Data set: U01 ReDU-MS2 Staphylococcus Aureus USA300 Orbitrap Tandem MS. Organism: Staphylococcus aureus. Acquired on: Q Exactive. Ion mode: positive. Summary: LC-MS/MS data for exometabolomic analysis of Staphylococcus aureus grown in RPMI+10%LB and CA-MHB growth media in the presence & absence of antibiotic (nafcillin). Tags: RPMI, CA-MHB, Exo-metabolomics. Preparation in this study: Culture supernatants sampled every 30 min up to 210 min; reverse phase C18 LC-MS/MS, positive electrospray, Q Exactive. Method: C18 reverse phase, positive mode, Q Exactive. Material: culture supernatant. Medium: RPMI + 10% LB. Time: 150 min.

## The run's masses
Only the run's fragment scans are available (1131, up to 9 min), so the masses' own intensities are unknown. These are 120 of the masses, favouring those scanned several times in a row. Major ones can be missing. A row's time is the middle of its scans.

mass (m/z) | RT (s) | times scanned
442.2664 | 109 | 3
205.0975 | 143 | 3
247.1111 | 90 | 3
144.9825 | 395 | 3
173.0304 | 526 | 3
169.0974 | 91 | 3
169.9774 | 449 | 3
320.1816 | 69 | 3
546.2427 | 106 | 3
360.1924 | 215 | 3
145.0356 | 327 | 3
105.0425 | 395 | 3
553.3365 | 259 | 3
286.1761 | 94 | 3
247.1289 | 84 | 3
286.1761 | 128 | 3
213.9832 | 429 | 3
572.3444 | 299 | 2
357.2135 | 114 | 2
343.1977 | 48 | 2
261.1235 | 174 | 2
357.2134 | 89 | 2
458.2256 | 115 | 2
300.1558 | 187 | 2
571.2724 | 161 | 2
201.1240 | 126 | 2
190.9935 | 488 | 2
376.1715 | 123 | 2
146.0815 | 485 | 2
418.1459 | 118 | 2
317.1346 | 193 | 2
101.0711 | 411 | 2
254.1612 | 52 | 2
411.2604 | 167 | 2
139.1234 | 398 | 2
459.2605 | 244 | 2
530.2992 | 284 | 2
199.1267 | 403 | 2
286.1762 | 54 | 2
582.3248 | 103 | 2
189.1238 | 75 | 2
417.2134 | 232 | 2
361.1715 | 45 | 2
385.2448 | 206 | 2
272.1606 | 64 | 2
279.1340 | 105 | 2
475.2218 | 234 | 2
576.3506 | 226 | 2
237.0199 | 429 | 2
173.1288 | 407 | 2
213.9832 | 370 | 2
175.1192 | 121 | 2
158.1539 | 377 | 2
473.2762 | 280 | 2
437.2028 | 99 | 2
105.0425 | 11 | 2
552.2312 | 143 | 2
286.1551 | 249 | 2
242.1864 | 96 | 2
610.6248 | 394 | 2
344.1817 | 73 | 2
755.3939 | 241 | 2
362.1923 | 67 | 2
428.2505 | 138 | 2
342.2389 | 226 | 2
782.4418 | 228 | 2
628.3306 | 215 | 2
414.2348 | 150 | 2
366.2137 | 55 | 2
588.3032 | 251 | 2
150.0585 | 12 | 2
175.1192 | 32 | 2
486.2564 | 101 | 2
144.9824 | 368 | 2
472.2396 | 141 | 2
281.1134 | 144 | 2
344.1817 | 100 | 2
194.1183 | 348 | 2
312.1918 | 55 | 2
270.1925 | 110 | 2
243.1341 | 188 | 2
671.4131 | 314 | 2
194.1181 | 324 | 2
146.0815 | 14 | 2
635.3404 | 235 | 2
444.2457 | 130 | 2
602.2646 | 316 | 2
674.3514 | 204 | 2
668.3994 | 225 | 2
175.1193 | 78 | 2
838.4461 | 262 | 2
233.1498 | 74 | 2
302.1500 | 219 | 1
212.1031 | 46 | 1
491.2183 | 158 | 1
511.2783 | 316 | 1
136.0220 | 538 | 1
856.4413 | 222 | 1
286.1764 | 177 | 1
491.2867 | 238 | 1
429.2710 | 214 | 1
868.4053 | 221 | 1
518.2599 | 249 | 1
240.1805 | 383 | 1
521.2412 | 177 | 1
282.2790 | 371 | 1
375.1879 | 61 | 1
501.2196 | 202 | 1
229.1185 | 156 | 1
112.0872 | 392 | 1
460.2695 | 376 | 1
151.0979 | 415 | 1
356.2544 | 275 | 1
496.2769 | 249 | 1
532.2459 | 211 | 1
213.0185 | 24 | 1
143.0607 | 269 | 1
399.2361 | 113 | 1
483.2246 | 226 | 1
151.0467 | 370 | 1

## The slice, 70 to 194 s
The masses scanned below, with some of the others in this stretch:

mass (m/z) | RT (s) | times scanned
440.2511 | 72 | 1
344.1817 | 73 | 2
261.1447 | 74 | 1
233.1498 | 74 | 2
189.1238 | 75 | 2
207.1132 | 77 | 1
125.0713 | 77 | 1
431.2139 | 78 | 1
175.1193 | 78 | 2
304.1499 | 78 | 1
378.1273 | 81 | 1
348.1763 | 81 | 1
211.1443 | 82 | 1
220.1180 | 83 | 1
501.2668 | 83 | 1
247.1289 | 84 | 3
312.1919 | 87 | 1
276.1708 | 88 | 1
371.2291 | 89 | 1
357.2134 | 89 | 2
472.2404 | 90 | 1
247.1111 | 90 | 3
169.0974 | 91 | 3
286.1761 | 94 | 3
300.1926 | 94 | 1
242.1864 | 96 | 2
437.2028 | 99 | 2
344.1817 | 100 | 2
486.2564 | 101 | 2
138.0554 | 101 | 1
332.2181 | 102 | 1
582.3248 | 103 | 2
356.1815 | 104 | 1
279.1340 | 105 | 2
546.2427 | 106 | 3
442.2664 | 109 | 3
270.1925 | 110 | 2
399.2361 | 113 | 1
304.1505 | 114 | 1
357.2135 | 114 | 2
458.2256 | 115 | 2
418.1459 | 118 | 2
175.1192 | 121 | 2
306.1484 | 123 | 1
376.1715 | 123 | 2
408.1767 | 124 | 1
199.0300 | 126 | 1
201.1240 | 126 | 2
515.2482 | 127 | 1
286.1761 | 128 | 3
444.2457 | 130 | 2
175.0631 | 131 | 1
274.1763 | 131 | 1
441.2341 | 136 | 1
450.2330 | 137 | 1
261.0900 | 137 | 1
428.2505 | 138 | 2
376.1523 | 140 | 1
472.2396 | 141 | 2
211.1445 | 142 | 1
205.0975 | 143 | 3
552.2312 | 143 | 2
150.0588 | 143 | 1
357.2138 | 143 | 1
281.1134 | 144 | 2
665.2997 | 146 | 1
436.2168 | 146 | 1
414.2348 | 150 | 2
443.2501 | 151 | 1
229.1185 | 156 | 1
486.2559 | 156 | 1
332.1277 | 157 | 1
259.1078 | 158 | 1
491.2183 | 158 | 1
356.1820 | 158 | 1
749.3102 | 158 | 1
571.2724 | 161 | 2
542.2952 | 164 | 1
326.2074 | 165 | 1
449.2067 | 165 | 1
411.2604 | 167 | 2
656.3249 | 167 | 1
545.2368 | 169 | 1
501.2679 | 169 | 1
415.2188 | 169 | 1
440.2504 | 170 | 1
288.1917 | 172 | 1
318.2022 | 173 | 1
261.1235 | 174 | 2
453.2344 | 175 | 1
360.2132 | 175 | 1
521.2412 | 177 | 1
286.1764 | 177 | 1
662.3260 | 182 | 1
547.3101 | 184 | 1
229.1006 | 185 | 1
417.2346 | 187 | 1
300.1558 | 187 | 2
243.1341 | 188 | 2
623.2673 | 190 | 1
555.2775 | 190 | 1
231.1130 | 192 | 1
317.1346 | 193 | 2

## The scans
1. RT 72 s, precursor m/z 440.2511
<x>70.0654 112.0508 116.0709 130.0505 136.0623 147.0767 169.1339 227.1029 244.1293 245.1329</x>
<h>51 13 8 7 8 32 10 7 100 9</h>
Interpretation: Likely formula C20H33N5O6 ([M+H]+, ion C20H34N5O6+). (p = 0.98). Class: Polypeptides.
Possible structures for C20H33N5O6 [M+H]+ (probability):
  CC(C)C(NC(=O)C1CCCN1)C(=O)N1CCCC1C(=O)NC(CCC(N)=O)C(=O)O (in silico) 0.22
  other 0.78
Annotated peaks:
  m/z 70.0654 C4H8N+
  m/z 112.0508 C4H6N3O+
  m/z 116.0709 C5H10NO2+
  m/z 130.0505 C5H8NO3+
  m/z 136.0623 C5H6N5+
  m/z 147.0767 C5H11N2O3+
  m/z 169.1339 C9H17N2O+
  m/z 227.1029 C10H15N2O4+
  m/z 244.1293 C10H18N3O4+

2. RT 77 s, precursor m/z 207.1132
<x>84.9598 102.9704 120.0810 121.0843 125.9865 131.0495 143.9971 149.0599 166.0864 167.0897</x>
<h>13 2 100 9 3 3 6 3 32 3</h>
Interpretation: Ion formula C11H15N2O2+; adduct and structure open. (p = 1.00). Class: Carboxylic acids and derivatives.
Annotated peaks:
  m/z 120.0810 C8H10N+ (loss of C3H5NO2)
  m/z 166.0864 C9H12NO2+ (loss of C2H3N)

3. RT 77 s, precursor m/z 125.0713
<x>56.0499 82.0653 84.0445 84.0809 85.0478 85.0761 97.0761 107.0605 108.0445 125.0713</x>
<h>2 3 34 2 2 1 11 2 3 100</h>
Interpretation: Ion formula C6H9N2O+; adduct and structure open. (p = 1.00).
Annotated peaks:
  m/z 56.0499 C3H6N+ (loss of C3H3NO)
  m/z 82.0653 C5H8N+ (loss of HNCO)
  m/z 84.0445 C4H6NO+ (loss of C2H3N)
  m/z 97.0761 C5H9N2+ (loss of CO)
  m/z 107.0605 C6H7N2+ (loss of H2O)
  m/z 108.0445 C6H6NO+ (loss of NH3)
  m/z 125.0713 precursor

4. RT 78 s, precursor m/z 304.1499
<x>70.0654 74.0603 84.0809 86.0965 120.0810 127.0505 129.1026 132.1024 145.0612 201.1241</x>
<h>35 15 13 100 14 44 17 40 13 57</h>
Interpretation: Likely formula C12H21N3O6 ([M+H]+, ion C12H22N3O6+). (p = 0.98).
Possible structures for C12H21N3O6 [M+H]+ (probability):
  Gly-Asp-Ile, CCC(C)C(NC(=O)C(CC(=O)O)NC(=O)CN)C(=O)O 0.11
  other 0.89
Annotated peaks:
  m/z 70.0654 C4H8N+
  m/z 74.0603 C3H8NO+
  m/z 84.0809 C5H10N+
  m/z 86.0965 C5H12N+
  m/z 120.0810 C8H10N+
  m/z 127.0505 C5H7N2O2+
  m/z 129.1026 C6H13N2O+
  m/z 132.1024 C6H14NO2+
  m/z 145.0612 C5H9N2O3+
  m/z 201.1241 C9H17N2O3+

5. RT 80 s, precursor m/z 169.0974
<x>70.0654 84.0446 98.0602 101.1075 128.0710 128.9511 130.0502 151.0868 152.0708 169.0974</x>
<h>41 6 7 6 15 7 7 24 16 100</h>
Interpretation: Ion formula C8H13N2O2+; adduct and structure open. (p = 1.00).
Annotated peaks:
  m/z 70.0654 C4H8N+ (loss of C4H5NO2)
  m/z 84.0446 C4H6NO+ (loss of C4H7NO)
  m/z 98.0602 C5H8NO+ (loss of C3H5NO)
  m/z 128.0710 C6H10NO2+ (loss of C2H3N)
  m/z 151.0868 C8H11N2O+ (loss of H2O)
  m/z 152.0708 C8H10NO2+ (loss of NH3)
  m/z 169.0974 precursor

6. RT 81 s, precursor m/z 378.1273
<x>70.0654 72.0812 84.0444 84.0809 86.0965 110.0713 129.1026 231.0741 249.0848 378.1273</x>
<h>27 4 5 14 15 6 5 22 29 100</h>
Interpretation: Likely formula C15H21N3O7 ([M+Na]+, ion C15H21N3NaO7+). (p = 0.86). Class: Polypeptides. Another ion of the same compound would help confirm this.
Annotated peaks:
  m/z 70.0654 C4H8N+
  m/z 72.0812 C4H10N+
  m/z 84.0444 C4H6NO+
  m/z 84.0809 C5H10N+
  m/z 86.0965 C5H12N+
  m/z 110.0713 C5H8N3+
  m/z 129.1026 C6H13N2O+
  m/z 231.0741 C10H12N2NaO3+
  m/z 249.0848 C10H14N2NaO4+
  m/z 378.1273 precursor

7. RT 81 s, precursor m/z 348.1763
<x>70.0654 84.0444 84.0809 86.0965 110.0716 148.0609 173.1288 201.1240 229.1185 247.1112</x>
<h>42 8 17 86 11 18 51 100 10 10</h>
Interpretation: Likely formula C14H25N3O7 ([M+H]+, ion C14H26N3O7+). (p = 0.90). Class: Polypeptides.
Possible structures for C14H25N3O7 [M+H]+ (probability):
  Asp-Leu-Thr, CC(C)CC(NC(=O)C(N)CC(=O)O)C(=O)NC(C(=O)O)C(C)O 0.13
  Asp-Ile-Thr, CCC(C)C(NC(=O)C(N)CC(=O)O)C(=O)NC(C(=O)O)C(C)O 0.07
  other 0.80
Annotated peaks:
  m/z 70.0654 C4H8N+
  m/z 84.0444 C4H6NO+
  m/z 84.0809 C5H10N+
  m/z 86.0965 C5H12N+
  m/z 110.0716 C5H8N3+
  m/z 148.0609 C5H10NO4+
  m/z 173.1288 C8H17N2O2+
  m/z 201.1240 C9H17N2O3+
  m/z 229.1185 C10H17N2O4+

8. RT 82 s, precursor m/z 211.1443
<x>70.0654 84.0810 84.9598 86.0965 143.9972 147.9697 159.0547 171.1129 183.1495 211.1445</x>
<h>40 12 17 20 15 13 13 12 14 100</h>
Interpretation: Ion formula C11H19N2O2+; adduct and structure open. (p = 0.99). Class: Carboxylic acids and derivatives.
Annotated peaks:
  m/z 70.0654 C4H8N+
  m/z 84.0810 C5H10N+
  m/z 86.0965 C5H12N+
  m/z 171.1129 C8H15N2O2+ (loss of C3H4)
  m/z 183.1495 C10H19N2O+ (loss of CO)
  m/z 211.1445 precursor

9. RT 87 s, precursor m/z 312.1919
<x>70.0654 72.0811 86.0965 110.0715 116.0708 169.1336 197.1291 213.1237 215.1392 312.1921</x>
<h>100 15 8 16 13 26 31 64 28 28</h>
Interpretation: Level 3: C15H25N3O4 | [M+H]+ | Val-pro-pro or isomer | CC(C)C(N)C(=O)N1CCCC1C(=O)N1CCCC1C(=O)O.
Annotated peaks:
  m/z 70.0654 C4H8N+
  m/z 72.0811 C4H10N+
  m/z 116.0708 C5H10NO2+
  m/z 169.1336 C9H17N2O+
  m/z 197.1291 C10H17N2O2+
  m/z 213.1237 C10H17N2O3+ (loss of C5H9NO)
  m/z 312.1921 precursor

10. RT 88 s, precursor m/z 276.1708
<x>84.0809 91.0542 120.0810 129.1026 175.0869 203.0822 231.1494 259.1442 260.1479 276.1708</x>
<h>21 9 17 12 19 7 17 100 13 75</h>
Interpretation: Ion formula C15H22N3O2+; adduct and structure open. (p = 1.00). Class: Carboxylic acids and derivatives.
Possible structures for C15H21N3O2 [M+H]+ (probability):
  3-(4-aminobutyl)-6-benzylpiperazine-2,5-dione, NCCCCC1NC(=O)C(Cc2ccccc2)NC1=O 0.41
  other 0.59
Annotated peaks:
  m/z 84.0809 C5H10N+
  m/z 91.0542 C7H7+
  m/z 120.0810 C8H10N+
  m/z 129.1026 C6H13N2O+
  m/z 175.0869 C10H11N2O+
  m/z 203.0822 C11H11N2O2+ (loss of C4H11N)
  m/z 231.1494 C14H19N2O+ (loss of CH3NO)
  m/z 259.1442 C15H19N2O2+ (loss of NH3)
  m/z 276.1708 precursor

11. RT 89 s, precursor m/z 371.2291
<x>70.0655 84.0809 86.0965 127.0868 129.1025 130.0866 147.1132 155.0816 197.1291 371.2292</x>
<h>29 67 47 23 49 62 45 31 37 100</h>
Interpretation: Ion formula C17H31N4O5+; adduct and structure open. (p = 1.00). Class: Polypeptides.
Possible structures (probability):
  Pyroglutamylisoleucyllysine, CCC(C)C(NC(=O)C1CCC(=O)N1)C(=O)NC(CCCCN)C(=O)O as [M+H]+ 0.22
  PyroGlu-Leu-Lys, CC(C)CC(NC(=O)C1CCC(=O)N1)C(=O)NC(CCCCN)C(=O)O as [M+H]+ 0.07
  glutamylisoleucyllysine, CCC(C)C(NC(=O)C(N)CCC(=O)O)C(=O)NC(CCCCN)C(=O)O as [M+H-H2O]+ 0.04
  glutamylleucyllysine, CC(C)CC(NC(=O)C(N)CCC(=O)O)C(=O)NC(CCCCN)C(=O)O as [M+H-H2O]+ 0.04
  other 0.63
Annotated peaks:
  m/z 70.0655 C4H8N+
  m/z 84.0809 C5H10N+
  m/z 86.0965 C5H12N+
  m/z 127.0868 C6H11N2O+
  m/z 129.1025 C6H13N2O+
  m/z 130.0866 C6H12NO2+
  m/z 147.1132 C6H15N2O2+
  m/z 155.0816 C7H11N2O2+
  m/z 197.1291 C10H17N2O2+
  m/z 371.2292 precursor

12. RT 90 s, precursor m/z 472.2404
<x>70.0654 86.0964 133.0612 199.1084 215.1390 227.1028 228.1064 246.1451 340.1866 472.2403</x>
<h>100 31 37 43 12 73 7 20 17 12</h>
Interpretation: Likely formula C20H33N5O8 ([M+H]+, ion C20H34N5O8+). (p = 0.99). Class: Polypeptides.
Possible structures for C20H33N5O8 [M+H]+ (probability):
  CCC(C)C(NC(=O)C(CCC(=O)O)NC(=O)C1CCCN1)C(=O)NC(CC(N)=O)C(=O)O (in silico) 0.08
  CC(C)CC(NC(=O)C(CCC(=O)O)NC(=O)C1CCCN1)C(=O)NC(CC(N)=O)C(=O)O (in silico) 0.07
  other 0.85
Annotated peaks:
  m/z 70.0654 C4H8N+
  m/z 86.0964 C5H12N+
  m/z 133.0612 C4H9N2O3+
  m/z 199.1084 C9H15N2O3+
  m/z 215.1390 C10H19N2O3+
  m/z 227.1028 C10H15N2O4+
  m/z 246.1451 C10H20N3O4+
  m/z 340.1866 C16H26N3O5+
  m/z 472.2403 precursor

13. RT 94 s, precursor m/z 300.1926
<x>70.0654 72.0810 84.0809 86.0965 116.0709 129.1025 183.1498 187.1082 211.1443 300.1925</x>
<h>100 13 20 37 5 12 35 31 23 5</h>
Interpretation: Likely formula C14H25N3O4 ([M+H]+, ion C14H26N3O4+). (p = 0.97).
Possible structures for C14H25N3O4 [M+H]+ (probability):
  Ile-Pro-Ala, CCC(C)C(N)C(=O)N1CCCC1C(=O)NC(C)C(=O)O 0.16
  Leu-Pro-Ala, CC(C)CC(N)C(=O)N1CCCC1C(=O)NC(C)C(=O)O 0.11
  other 0.73
Annotated peaks:
  m/z 70.0654 C4H8N+
  m/z 72.0810 C4H10N+
  m/z 84.0809 C5H10N+
  m/z 86.0965 C5H12N+
  m/z 116.0709 C5H10NO2+
  m/z 129.1025 C6H13N2O+
  m/z 183.1498 C10H19N2O+
  m/z 187.1082 C8H15N2O3+
  m/z 211.1443 C11H19N2O2+ (loss of C3H7NO2)
  m/z 300.1925 precursor

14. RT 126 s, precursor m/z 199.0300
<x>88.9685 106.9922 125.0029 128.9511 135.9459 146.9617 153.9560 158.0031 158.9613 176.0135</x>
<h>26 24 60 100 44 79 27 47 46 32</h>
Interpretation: Likely inorganic or metal-containing ion. (p = 0.80)

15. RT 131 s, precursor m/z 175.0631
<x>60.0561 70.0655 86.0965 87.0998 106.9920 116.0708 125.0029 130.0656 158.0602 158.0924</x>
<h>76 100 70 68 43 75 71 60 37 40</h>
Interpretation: Small ions: 130.0656 C9H8N+, 86.0965 C5H12N+, 70.0655 C4H8N+.

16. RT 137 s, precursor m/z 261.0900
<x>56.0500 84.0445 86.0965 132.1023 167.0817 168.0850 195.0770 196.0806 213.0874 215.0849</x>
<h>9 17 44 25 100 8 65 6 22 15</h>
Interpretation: Likely formula C10H16N2O4S ([M+H]+, ion C10H17N2O4S+). (p = 0.78). Class: Carboxylic acids and derivatives.
Possible structures for C10H18N2O5S [M+H-H2O]+ (probability):
  Glu-Met, CSCCC(NC(=O)C(N)CCC(=O)O)C(=O)O 0.10
  other 0.90
Annotated peaks:
  m/z 56.0500 C3H6N+
  m/z 84.0445 C4H6NO+
  m/z 86.0965 C5H12N+
  m/z 132.1023 C6H14NO2+
  m/z 167.0817 C8H11N2O2+ (loss of C2H6O2S)
  m/z 195.0770 C9H11N2O3+
  m/z 213.0874 C9H13N2O4+ (loss of CH4S)
  m/z 215.0849 C9H15N2O2S+ (loss of CH2O2)

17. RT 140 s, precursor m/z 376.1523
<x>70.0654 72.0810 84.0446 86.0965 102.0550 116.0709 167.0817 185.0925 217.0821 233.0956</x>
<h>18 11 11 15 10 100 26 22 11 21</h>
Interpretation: Likely formula C15H25N3O6S ([M+H]+, ion C15H26N3O6S+). A better scan would help confirm this. (p = 0.79).
Possible structures for C15H25N3O6S [M+H]+ (probability):
  Glu-Met-Pro, CSCCC(NC(=O)C(N)CCC(=O)O)C(=O)N1CCCC1C(=O)O 0.41
  other 0.59
Annotated peaks:
  m/z 70.0654 C4H8N+
  m/z 72.0810 C4H10N+
  m/z 84.0446 C4H6NO+
  m/z 86.0965 C5H12N+
  m/z 102.0550 C4H8NO2+
  m/z 116.0709 C5H10NO2+
  m/z 167.0817 C8H11N2O2+
  m/z 185.0925 C8H13N2O3+
  m/z 217.0821 C8H13N2O5+
  m/z 233.0956 C9H17N2O3S+

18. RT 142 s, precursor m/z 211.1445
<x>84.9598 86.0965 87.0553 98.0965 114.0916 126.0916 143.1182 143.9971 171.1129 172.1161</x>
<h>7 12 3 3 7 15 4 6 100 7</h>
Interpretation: Tentative composition C11H19N2O2+. (p = 0.82).
Annotated peaks:
  m/z 86.0965 C5H12N+
  m/z 114.0916 C6H12NO+ (loss of C5H7NO)
  m/z 126.0916 C7H12NO+ (loss of C4H7NO)
  m/z 171.1129 C8H15N2O2+ (loss of C3H4)

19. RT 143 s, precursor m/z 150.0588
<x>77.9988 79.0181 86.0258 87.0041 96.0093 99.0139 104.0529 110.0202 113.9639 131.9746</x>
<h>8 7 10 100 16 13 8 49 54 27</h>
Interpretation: Ion formula C5H12NO2S+; adduct and structure open. Much of the strong signal is not assigned to this ion.

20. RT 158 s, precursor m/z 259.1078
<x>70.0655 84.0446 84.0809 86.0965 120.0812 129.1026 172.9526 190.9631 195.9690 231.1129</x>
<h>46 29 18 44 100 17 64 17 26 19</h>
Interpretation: Likely formula C14H14N2O3 ([M+H]+, ion C14H15N2O3+). (p = 0.73). Class: Carboxylic acids and derivatives.
Annotated peaks:
  m/z 70.0655 C4H8N+
  m/z 84.0446 C4H6NO+
  m/z 84.0809 C5H10N+
  m/z 120.0812 C8H10N+
  m/z 231.1129 C13H15N2O2+ (loss of CO)

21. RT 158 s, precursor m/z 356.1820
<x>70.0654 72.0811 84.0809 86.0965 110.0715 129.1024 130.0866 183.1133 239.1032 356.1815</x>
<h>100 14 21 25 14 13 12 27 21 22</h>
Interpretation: Likely formula C16H25N3O6 ([M+H]+, ion C16H26N3O6+). (p = 0.91).
Annotated peaks:
  m/z 70.0654 C4H8N+
  m/z 72.0811 C4H10N+
  m/z 84.0809 C5H10N+
  m/z 86.0965 C5H12N+
  m/z 110.0715 C5H8N3+
  m/z 129.1024 C6H13N2O+
  m/z 130.0866 C6H12NO2+
  m/z 183.1133 C9H15N2O2+
  m/z 239.1032 C11H15N2O4+
  m/z 356.1815 precursor

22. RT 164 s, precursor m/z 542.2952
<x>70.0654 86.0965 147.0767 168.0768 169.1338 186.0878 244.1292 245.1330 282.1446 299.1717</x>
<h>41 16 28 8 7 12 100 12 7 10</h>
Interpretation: Likely formula C23H39N7O8 ([M+H]+, ion C23H40N7O8+). (p = 0.99). Class: Polypeptides.
Possible structures for C23H39N7O8 [M+H]+ (probability):
  CC(C)CC(NC(=O)CNC(=O)C(N)CCC(N)=O)C(=O)N1CCCC1C(=O)NC(CCC(N)=O)C(=O)O (in silico) 0.10
  CCC(C)C(NC(=O)CNC(=O)C(N)CCC(N)=O)C(=O)N1CCCC1C(=O)NC(CCC(N)=O)C(=O)O (in silico) 0.03
  other 0.87
Annotated peaks:
  m/z 70.0654 C4H8N+
  m/z 86.0965 C5H12N+
  m/z 147.0767 C5H11N2O3+
  m/z 168.0768 C7H10N3O2+
  m/z 169.1338 C9H17N2O+
  m/z 186.0878 C7H12N3O3+
  m/z 244.1292 C10H18N3O4+
  m/z 282.1446 C13H20N3O4+

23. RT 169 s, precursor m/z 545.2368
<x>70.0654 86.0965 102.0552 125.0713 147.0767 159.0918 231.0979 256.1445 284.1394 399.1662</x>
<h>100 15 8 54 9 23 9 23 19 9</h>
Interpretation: Likely formula C25H32N6O8 ([M+H]+, ion C25H33N6O8+). (p = 0.97).
Possible structures for C25H32N6O8 [M+H]+ (probability):
  NC(=O)CCC(NC(=O)C(CC(=O)O)NC(=O)C(Cc1c[nH]c2ccccc12)NC(=O)C1CCCN1)C(=O)O (in silico) 0.22
  other 0.78
Annotated peaks:
  m/z 70.0654 C4H8N+
  m/z 86.0965 C5H12N+
  m/z 102.0552 C4H8NO2+
  m/z 125.0713 C6H9N2O+
  m/z 147.0767 C5H11N2O3+
  m/z 159.0918 C10H11N2+
  m/z 231.0979 C9H15N2O5+
  m/z 256.1445 C15H18N3O+
  m/z 284.1394 C16H18N3O2+
  m/z 399.1662 C20H23N4O5+

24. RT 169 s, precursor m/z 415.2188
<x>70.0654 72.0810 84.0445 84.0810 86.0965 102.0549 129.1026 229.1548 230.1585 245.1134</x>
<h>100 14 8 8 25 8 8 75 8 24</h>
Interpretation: Likely formula C18H30N4O7 ([M+H]+, ion C18H31N4O7+). (p = 0.99).
Annotated peaks:
  m/z 70.0654 C4H8N+
  m/z 72.0810 C4H10N+
  m/z 84.0445 C4H6NO+
  m/z 84.0810 C5H10N+
  m/z 86.0965 C5H12N+
  m/z 102.0549 C4H8NO2+
  m/z 129.1026 C6H13N2O+
  m/z 229.1548 C11H21N2O3+
  m/z 245.1134 C10H17N2O5+

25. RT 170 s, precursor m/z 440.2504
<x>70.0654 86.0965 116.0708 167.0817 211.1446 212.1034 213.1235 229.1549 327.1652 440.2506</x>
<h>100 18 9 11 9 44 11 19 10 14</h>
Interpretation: Likely formula C20H33N5O6 ([M+H]+, ion C20H34N5O6+). (p = 0.97).
Annotated peaks:
  m/z 70.0654 C4H8N+
  m/z 86.0965 C5H12N+
  m/z 116.0708 C5H10NO2+
  m/z 167.0817 C8H11N2O2+
  m/z 211.1446 C11H19N2O2+
  m/z 212.1034 C9H14N3O3+
  m/z 213.1235 C10H17N2O3+
  m/z 229.1549 C11H21N2O3+
  m/z 440.2506 precursor

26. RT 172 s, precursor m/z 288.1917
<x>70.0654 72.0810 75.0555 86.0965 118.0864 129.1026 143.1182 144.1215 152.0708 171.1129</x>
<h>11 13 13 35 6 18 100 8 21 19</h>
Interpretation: Likely formula C13H25N3O4 ([M+H]+, ion C13H26N3O4+). (p = 0.96).
Possible structures for C13H25N3O4 [M+H]+ (probability):
  Gly-Ile-Val, CCC(C)C(NC(=O)CN)C(=O)NC(C(=O)O)C(C)C 0.23
  Gly-Leu-Val, CC(C)CC(NC(=O)CN)C(=O)NC(C(=O)O)C(C)C 0.07
  other 0.70
Annotated peaks:
  m/z 70.0654 C4H8N+
  m/z 72.0810 C4H10N+
  m/z 75.0555 C2H7N2O+
  m/z 86.0965 C5H12N+
  m/z 118.0864 C5H12NO2+
  m/z 129.1026 C6H13N2O+
  m/z 143.1182 C7H15N2O+
  m/z 152.0708 C8H10NO2+
  m/z 171.1129 C8H15N2O2+

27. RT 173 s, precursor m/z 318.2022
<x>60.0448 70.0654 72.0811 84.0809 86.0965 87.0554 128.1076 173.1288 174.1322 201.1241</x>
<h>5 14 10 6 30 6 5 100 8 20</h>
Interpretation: Likely formula C14H27N3O5 ([M+H]+, ion C14H28N3O5+). (p = 0.99). Class: Carboxylic acids and derivatives.
Possible structures for C14H27N3O5 [M+H]+ (probability):
  Ser-Ile-Val, CCC(C)C(NC(=O)C(N)CO)C(=O)NC(C(=O)O)C(C)C 0.35
  Ser-Leu-Val, CC(C)CC(NC(=O)C(N)CO)C(=O)NC(C(=O)O)C(C)C 0.11
  other 0.54
Annotated peaks:
  m/z 60.0448 C2H6NO+
  m/z 70.0654 C4H8N+
  m/z 72.0811 C4H10N+
  m/z 84.0809 C5H10N+
  m/z 86.0965 C5H12N+
  m/z 87.0554 C3H7N2O+
  m/z 128.1076 C7H14NO+
  m/z 173.1288 C8H17N2O2+
  m/z 201.1241 C9H17N2O3+

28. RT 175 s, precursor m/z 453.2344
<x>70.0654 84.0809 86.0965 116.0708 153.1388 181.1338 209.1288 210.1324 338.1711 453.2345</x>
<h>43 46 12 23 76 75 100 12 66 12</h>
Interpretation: Likely formula C21H32N4O7 ([M+H]+, ion C21H33N4O7+). (p = 0.92). Class: Polypeptides.
Annotated peaks:
  m/z 70.0654 C4H8N+
  m/z 84.0809 C5H10N+
  m/z 86.0965 C5H12N+
  m/z 116.0708 C5H10NO2+
  m/z 153.1388 C9H17N2+
  m/z 181.1338 C10H17N2O+
  m/z 209.1288 C11H17N2O2+
  m/z 338.1711 C16H24N3O5+
  m/z 453.2345 precursor

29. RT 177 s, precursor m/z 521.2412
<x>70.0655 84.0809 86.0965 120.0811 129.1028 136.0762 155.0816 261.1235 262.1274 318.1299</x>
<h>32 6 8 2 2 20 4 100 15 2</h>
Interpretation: Ion formula C28H33N4O6+; adduct and structure open. (p = 1.00). Class: Carboxylic acids and derivatives.
Annotated peaks:
  m/z 70.0655 C4H8N+
  m/z 84.0809 C5H10N+
  m/z 86.0965 C5H12N+
  m/z 136.0762 C8H10NO+
  m/z 155.0816 C7H11N2O2+
  m/z 261.1235 C14H17N2O3+

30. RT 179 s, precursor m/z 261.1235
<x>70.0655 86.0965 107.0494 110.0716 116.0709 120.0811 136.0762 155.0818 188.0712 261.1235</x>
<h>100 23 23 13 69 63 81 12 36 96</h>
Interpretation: [M+H]+ of C14H16N2O3: cyclo(tyrosyl-prolyl), O=C1NC(Cc2ccc(O)cc2)C(=O)N2CCCC12, or an isomer much like it. (p = 0.93). Class: Carboxylic acids and derivatives. A better scan would help confirm this.
Annotated peaks:
  m/z 70.0655 C4H8N+
  m/z 86.0965 C5H12N+
  m/z 107.0494 C7H7O+
  m/z 116.0709 C5H10NO2+
  m/z 120.0811 C8H10N+
  m/z 136.0762 C8H10NO+
  m/z 155.0818 C7H11N2O2+
  m/z 188.0712 C11H10NO2+ (loss of C3H7NO)
  m/z 261.1235 precursor

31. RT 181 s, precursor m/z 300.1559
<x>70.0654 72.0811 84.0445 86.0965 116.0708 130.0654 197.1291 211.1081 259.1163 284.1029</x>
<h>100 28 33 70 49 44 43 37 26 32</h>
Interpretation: Tentative composition C13H22N3O5+. (p = 0.63).
Annotated peaks:
  m/z 70.0654 C4H8N+
  m/z 72.0811 C4H10N+
  m/z 84.0445 C4H6NO+
  m/z 86.0965 C5H12N+
  m/z 116.0708 C5H10NO2+
  m/z 130.0654 C9H8N+
  m/z 197.1291 C10H17N2O2+
  m/z 211.1081 C10H15N2O3+ (loss of C3H7NO2)
  m/z 259.1163 C10H17N3O5+•

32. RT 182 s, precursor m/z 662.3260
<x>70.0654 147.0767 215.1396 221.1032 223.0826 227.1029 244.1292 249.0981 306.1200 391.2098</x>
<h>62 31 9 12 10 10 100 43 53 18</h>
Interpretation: Likely formula C29H43N9O9 ([M+H]+, ion C29H44N9O9+). (p = 0.93). Class: Polypeptides.
Possible structures for C29H43N9O9 [M+H]+ (probability):
  CCC(C)C(NC(=O)CNC(=O)C(Cc1cnc[nH]1)NC(=O)C1CCC(=O)N1)C(=O)N1CCCC1C(=O)NC(CCC(N)=O)C(=O)O (in silico) 0.08
  CC(C)CC(NC(=O)CNC(=O)C(Cc1cnc[nH]1)NC(=O)C1CCC(=O)N1)C(=O)N1CCCC1C(=O)NC(CCC(N)=O)C(=O)O (in silico) 0.03
  other 0.89
Annotated peaks:
  m/z 70.0654 C4H8N+
  m/z 147.0767 C5H11N2O3+
  m/z 215.1396 C10H19N2O3+
  m/z 227.1029 C10H15N2O4+
  m/z 244.1292 C10H18N3O4+

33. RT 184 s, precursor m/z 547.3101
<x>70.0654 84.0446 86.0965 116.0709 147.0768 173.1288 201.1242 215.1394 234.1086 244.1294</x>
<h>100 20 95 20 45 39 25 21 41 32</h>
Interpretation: Likely formula C23H42N6O9 ([M+H]+, ion C23H43N6O9+). (p = 0.93).
Annotated peaks:
  m/z 70.0654 C4H8N+
  m/z 84.0446 C4H6NO+
  m/z 86.0965 C5H12N+
  m/z 116.0709 C5H10NO2+
  m/z 147.0768 C5H11N2O3+
  m/z 173.1288 C8H17N2O2+
  m/z 201.1242 C9H17N2O3+
  m/z 215.1394 C10H19N2O3+
  m/z 234.1086 C8H16N3O5+
  m/z 244.1294 C10H18N3O4+

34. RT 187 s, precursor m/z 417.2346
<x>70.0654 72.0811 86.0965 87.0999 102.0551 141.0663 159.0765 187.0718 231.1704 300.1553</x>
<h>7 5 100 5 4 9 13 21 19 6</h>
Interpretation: Likely formula C18H32N4O7 ([M+H]+, ion C18H33N4O7+). (p = 0.96).
Annotated peaks:
  m/z 70.0654 C4H8N+
  m/z 72.0811 C4H10N+
  m/z 86.0965 C5H12N+
  m/z 102.0551 C4H8NO2+
  m/z 141.0663 C6H9N2O2+
  m/z 159.0765 C6H11N2O3+
  m/z 187.0718 C7H11N2O4+
  m/z 231.1704 C11H23N2O3+
  m/z 300.1553 C13H22N3O5+

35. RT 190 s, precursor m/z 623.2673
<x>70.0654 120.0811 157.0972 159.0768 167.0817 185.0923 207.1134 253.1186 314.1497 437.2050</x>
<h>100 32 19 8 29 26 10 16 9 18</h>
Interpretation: Likely formula C27H38N6O11 ([M+H]+, ion C27H39N6O11+). (p = 0.99). Class: Polypeptides.
Annotated peaks:
  m/z 70.0654 C4H8N+
  m/z 120.0811 C8H10N+
  m/z 157.0972 C7H13N2O2+
  m/z 159.0768 C6H11N2O3+
  m/z 167.0817 C8H11N2O2+
  m/z 185.0923 C8H13N2O3+
  m/z 207.1134 C11H15N2O2+
  m/z 253.1186 C12H17N2O4+
  m/z 314.1497 C17H20N3O3+

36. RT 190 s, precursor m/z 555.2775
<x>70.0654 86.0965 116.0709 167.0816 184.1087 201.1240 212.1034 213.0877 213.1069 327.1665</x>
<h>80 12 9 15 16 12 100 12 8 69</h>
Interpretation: Likely formula C24H38N6O9 ([M+H]+, ion C24H39N6O9+). (p = 1.00). Class: Polypeptides.
Possible structures for C24H38N6O9 [M+H]+ (probability):
  CCC(C)C(NC(=O)C(N)CC(=O)O)C(=O)N1CCCC1C(=O)NC(CC(N)=O)C(=O)N1CCCC1C(=O)O (in silico) 0.19
  other 0.81
Annotated peaks:
  m/z 70.0654 C4H8N+
  m/z 86.0965 C5H12N+
  m/z 116.0709 C5H10NO2+
  m/z 167.0816 C8H11N2O2+
  m/z 184.1087 C8H14N3O2+
  m/z 201.1240 C9H17N2O3+
  m/z 212.1034 C9H14N3O3+
  m/z 213.0877 C9H13N2O4+

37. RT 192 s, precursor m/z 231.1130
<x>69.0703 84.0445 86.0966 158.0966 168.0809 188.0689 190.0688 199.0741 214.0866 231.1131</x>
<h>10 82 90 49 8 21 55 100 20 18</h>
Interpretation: Ion formula C13H15N2O2+; adduct and structure open.

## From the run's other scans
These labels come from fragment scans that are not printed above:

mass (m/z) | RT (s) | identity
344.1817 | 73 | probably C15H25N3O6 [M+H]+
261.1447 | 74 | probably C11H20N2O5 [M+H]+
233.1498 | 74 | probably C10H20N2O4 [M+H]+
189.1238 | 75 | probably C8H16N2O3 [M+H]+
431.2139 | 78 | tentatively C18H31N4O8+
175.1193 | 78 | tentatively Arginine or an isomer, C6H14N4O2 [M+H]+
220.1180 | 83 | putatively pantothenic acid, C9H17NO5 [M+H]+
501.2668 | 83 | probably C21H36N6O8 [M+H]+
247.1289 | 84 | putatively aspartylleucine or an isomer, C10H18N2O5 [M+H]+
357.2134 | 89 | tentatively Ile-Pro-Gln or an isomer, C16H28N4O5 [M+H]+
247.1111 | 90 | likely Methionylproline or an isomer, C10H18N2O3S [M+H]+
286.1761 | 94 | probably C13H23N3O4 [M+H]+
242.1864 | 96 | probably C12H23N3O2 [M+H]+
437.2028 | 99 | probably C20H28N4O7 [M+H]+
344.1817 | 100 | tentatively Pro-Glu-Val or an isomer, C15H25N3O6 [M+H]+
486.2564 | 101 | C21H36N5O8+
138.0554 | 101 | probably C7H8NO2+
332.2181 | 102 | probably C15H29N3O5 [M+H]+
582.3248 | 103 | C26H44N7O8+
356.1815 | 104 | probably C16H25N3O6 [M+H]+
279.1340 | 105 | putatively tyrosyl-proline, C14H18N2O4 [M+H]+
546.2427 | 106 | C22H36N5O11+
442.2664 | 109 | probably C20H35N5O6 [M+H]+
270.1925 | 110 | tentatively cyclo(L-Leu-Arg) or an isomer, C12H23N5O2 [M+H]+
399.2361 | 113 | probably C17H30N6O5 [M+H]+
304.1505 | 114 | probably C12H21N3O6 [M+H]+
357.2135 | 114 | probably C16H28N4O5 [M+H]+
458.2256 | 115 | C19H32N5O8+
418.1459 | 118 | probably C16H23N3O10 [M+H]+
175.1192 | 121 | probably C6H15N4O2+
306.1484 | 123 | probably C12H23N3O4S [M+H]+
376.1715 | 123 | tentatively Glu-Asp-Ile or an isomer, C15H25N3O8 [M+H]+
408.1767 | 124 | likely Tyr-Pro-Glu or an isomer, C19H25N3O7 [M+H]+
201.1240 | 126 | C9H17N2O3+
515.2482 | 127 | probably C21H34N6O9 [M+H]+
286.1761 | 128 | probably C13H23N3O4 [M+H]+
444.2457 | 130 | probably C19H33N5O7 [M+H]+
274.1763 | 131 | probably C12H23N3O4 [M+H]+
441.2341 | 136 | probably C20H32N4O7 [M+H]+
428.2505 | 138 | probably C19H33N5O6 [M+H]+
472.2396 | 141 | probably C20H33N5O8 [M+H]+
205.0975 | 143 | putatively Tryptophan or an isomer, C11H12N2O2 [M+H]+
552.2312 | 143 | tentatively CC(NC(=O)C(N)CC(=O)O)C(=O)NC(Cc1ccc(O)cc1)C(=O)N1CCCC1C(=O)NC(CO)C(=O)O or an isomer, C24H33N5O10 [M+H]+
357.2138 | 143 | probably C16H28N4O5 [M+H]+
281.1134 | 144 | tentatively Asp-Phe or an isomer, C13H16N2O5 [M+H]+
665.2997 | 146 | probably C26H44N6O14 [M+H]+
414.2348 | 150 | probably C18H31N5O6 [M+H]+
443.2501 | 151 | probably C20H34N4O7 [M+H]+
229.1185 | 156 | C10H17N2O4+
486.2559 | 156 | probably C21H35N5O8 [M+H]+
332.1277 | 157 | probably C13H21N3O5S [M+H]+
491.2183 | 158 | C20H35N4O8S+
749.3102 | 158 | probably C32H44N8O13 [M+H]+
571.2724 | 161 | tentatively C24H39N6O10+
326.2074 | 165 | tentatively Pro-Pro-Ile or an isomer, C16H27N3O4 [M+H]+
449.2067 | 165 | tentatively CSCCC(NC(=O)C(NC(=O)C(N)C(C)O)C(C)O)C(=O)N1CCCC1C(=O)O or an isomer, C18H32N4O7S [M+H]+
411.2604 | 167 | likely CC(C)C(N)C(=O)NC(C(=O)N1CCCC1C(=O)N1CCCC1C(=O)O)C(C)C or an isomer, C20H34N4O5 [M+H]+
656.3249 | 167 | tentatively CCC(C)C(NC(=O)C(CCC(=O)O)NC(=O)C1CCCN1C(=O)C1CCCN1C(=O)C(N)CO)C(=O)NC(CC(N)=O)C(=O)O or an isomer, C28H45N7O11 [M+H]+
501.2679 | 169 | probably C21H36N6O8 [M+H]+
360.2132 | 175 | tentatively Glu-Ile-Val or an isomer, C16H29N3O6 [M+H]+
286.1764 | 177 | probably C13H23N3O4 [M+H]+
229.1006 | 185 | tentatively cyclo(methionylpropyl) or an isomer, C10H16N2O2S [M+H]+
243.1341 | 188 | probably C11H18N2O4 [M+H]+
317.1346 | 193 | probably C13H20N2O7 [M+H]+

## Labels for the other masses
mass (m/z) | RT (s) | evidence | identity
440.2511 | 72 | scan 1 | probably C20H33N5O6 [M+H]+
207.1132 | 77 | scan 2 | C11H15N2O2+
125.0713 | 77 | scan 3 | C6H9N2O+
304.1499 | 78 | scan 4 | probably C12H21N3O6 [M+H]+
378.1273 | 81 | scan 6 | probably C15H21N3O7 [M+Na]+
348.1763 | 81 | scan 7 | probably C14H25N3O7 [M+H]+
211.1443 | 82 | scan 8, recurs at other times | C11H19N2O2+ (perhaps background, or a peak's tail)
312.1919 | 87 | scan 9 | tentatively Val-pro-pro or an isomer, C15H25N3O4 [M+H]+
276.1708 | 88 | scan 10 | C15H22N3O2+
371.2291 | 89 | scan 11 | C17H31N4O5+
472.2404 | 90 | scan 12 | probably C20H33N5O8 [M+H]+
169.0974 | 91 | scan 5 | C8H13N2O2+
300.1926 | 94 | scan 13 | probably C14H25N3O4 [M+H]+
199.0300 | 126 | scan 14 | probably an inorganic or metal-containing ion
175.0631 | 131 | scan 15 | unassigned
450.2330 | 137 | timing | probably [M+Na]+ of the molecule that gives 428.2505 (C19H33N5O6)
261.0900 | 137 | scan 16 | probably C10H16N2O4S [M+H]+
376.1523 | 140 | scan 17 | probably C15H25N3O6S [M+H]+
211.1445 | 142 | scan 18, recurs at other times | tentatively C11H19N2O2+ (perhaps background, or a peak's tail)
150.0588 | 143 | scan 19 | probably C5H12NO2S+ (the spectrum may be mixed)
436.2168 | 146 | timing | probably [M+Na]+ of the molecule that gives 414.2348 (C18H31N5O6)
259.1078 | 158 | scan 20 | probably C14H14N2O3 [M+H]+
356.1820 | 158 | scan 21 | probably C16H25N3O6 [M+H]+
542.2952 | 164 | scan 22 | probably C23H39N7O8 [M+H]+
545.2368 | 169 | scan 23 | probably C25H32N6O8 [M+H]+
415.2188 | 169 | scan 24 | probably C18H30N4O7 [M+H]+
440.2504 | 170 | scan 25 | probably C20H33N5O6 [M+H]+
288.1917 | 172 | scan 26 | probably C13H25N3O4 [M+H]+
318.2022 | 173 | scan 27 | probably C14H27N3O5 [M+H]+
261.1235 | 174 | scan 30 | likely cyclo(tyrosyl-prolyl) or an isomer, C14H16N2O3 [M+H]+
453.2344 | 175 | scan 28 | probably C21H32N4O7 [M+H]+
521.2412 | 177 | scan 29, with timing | probably [2M+H]+ of the molecule that gives 261.1235 (likely cyclo(tyrosyl-prolyl) or an isomer)
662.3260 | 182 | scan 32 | probably C29H43N9O9 [M+H]+
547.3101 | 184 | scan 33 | probably C23H42N6O9 [M+H]+
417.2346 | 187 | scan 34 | probably C18H32N4O7 [M+H]+
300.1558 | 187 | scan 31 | tentatively C13H22N3O5+
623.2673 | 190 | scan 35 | probably C27H38N6O11 [M+H]+
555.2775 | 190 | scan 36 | probably C24H38N6O9 [M+H]+
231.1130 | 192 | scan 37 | probably C13H15N2O2+

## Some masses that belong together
- At 138 s, 2 masses probably come from one molecule, C19H33N5O6: 428.2505 [M+H]+ and 450.2330 [M+Na]+.
- At 150 s, 2 masses probably come from one molecule, C18H31N5O6: 414.2348 [M+H]+ and 436.2168 [M+Na]+.
- At 174 s, 2 masses probably come from one molecule, likely cyclo(tyrosyl-prolyl) or an isomer (C14H16N2O3): 261.1235 [M+H]+ and 521.2412 [2M+H]+.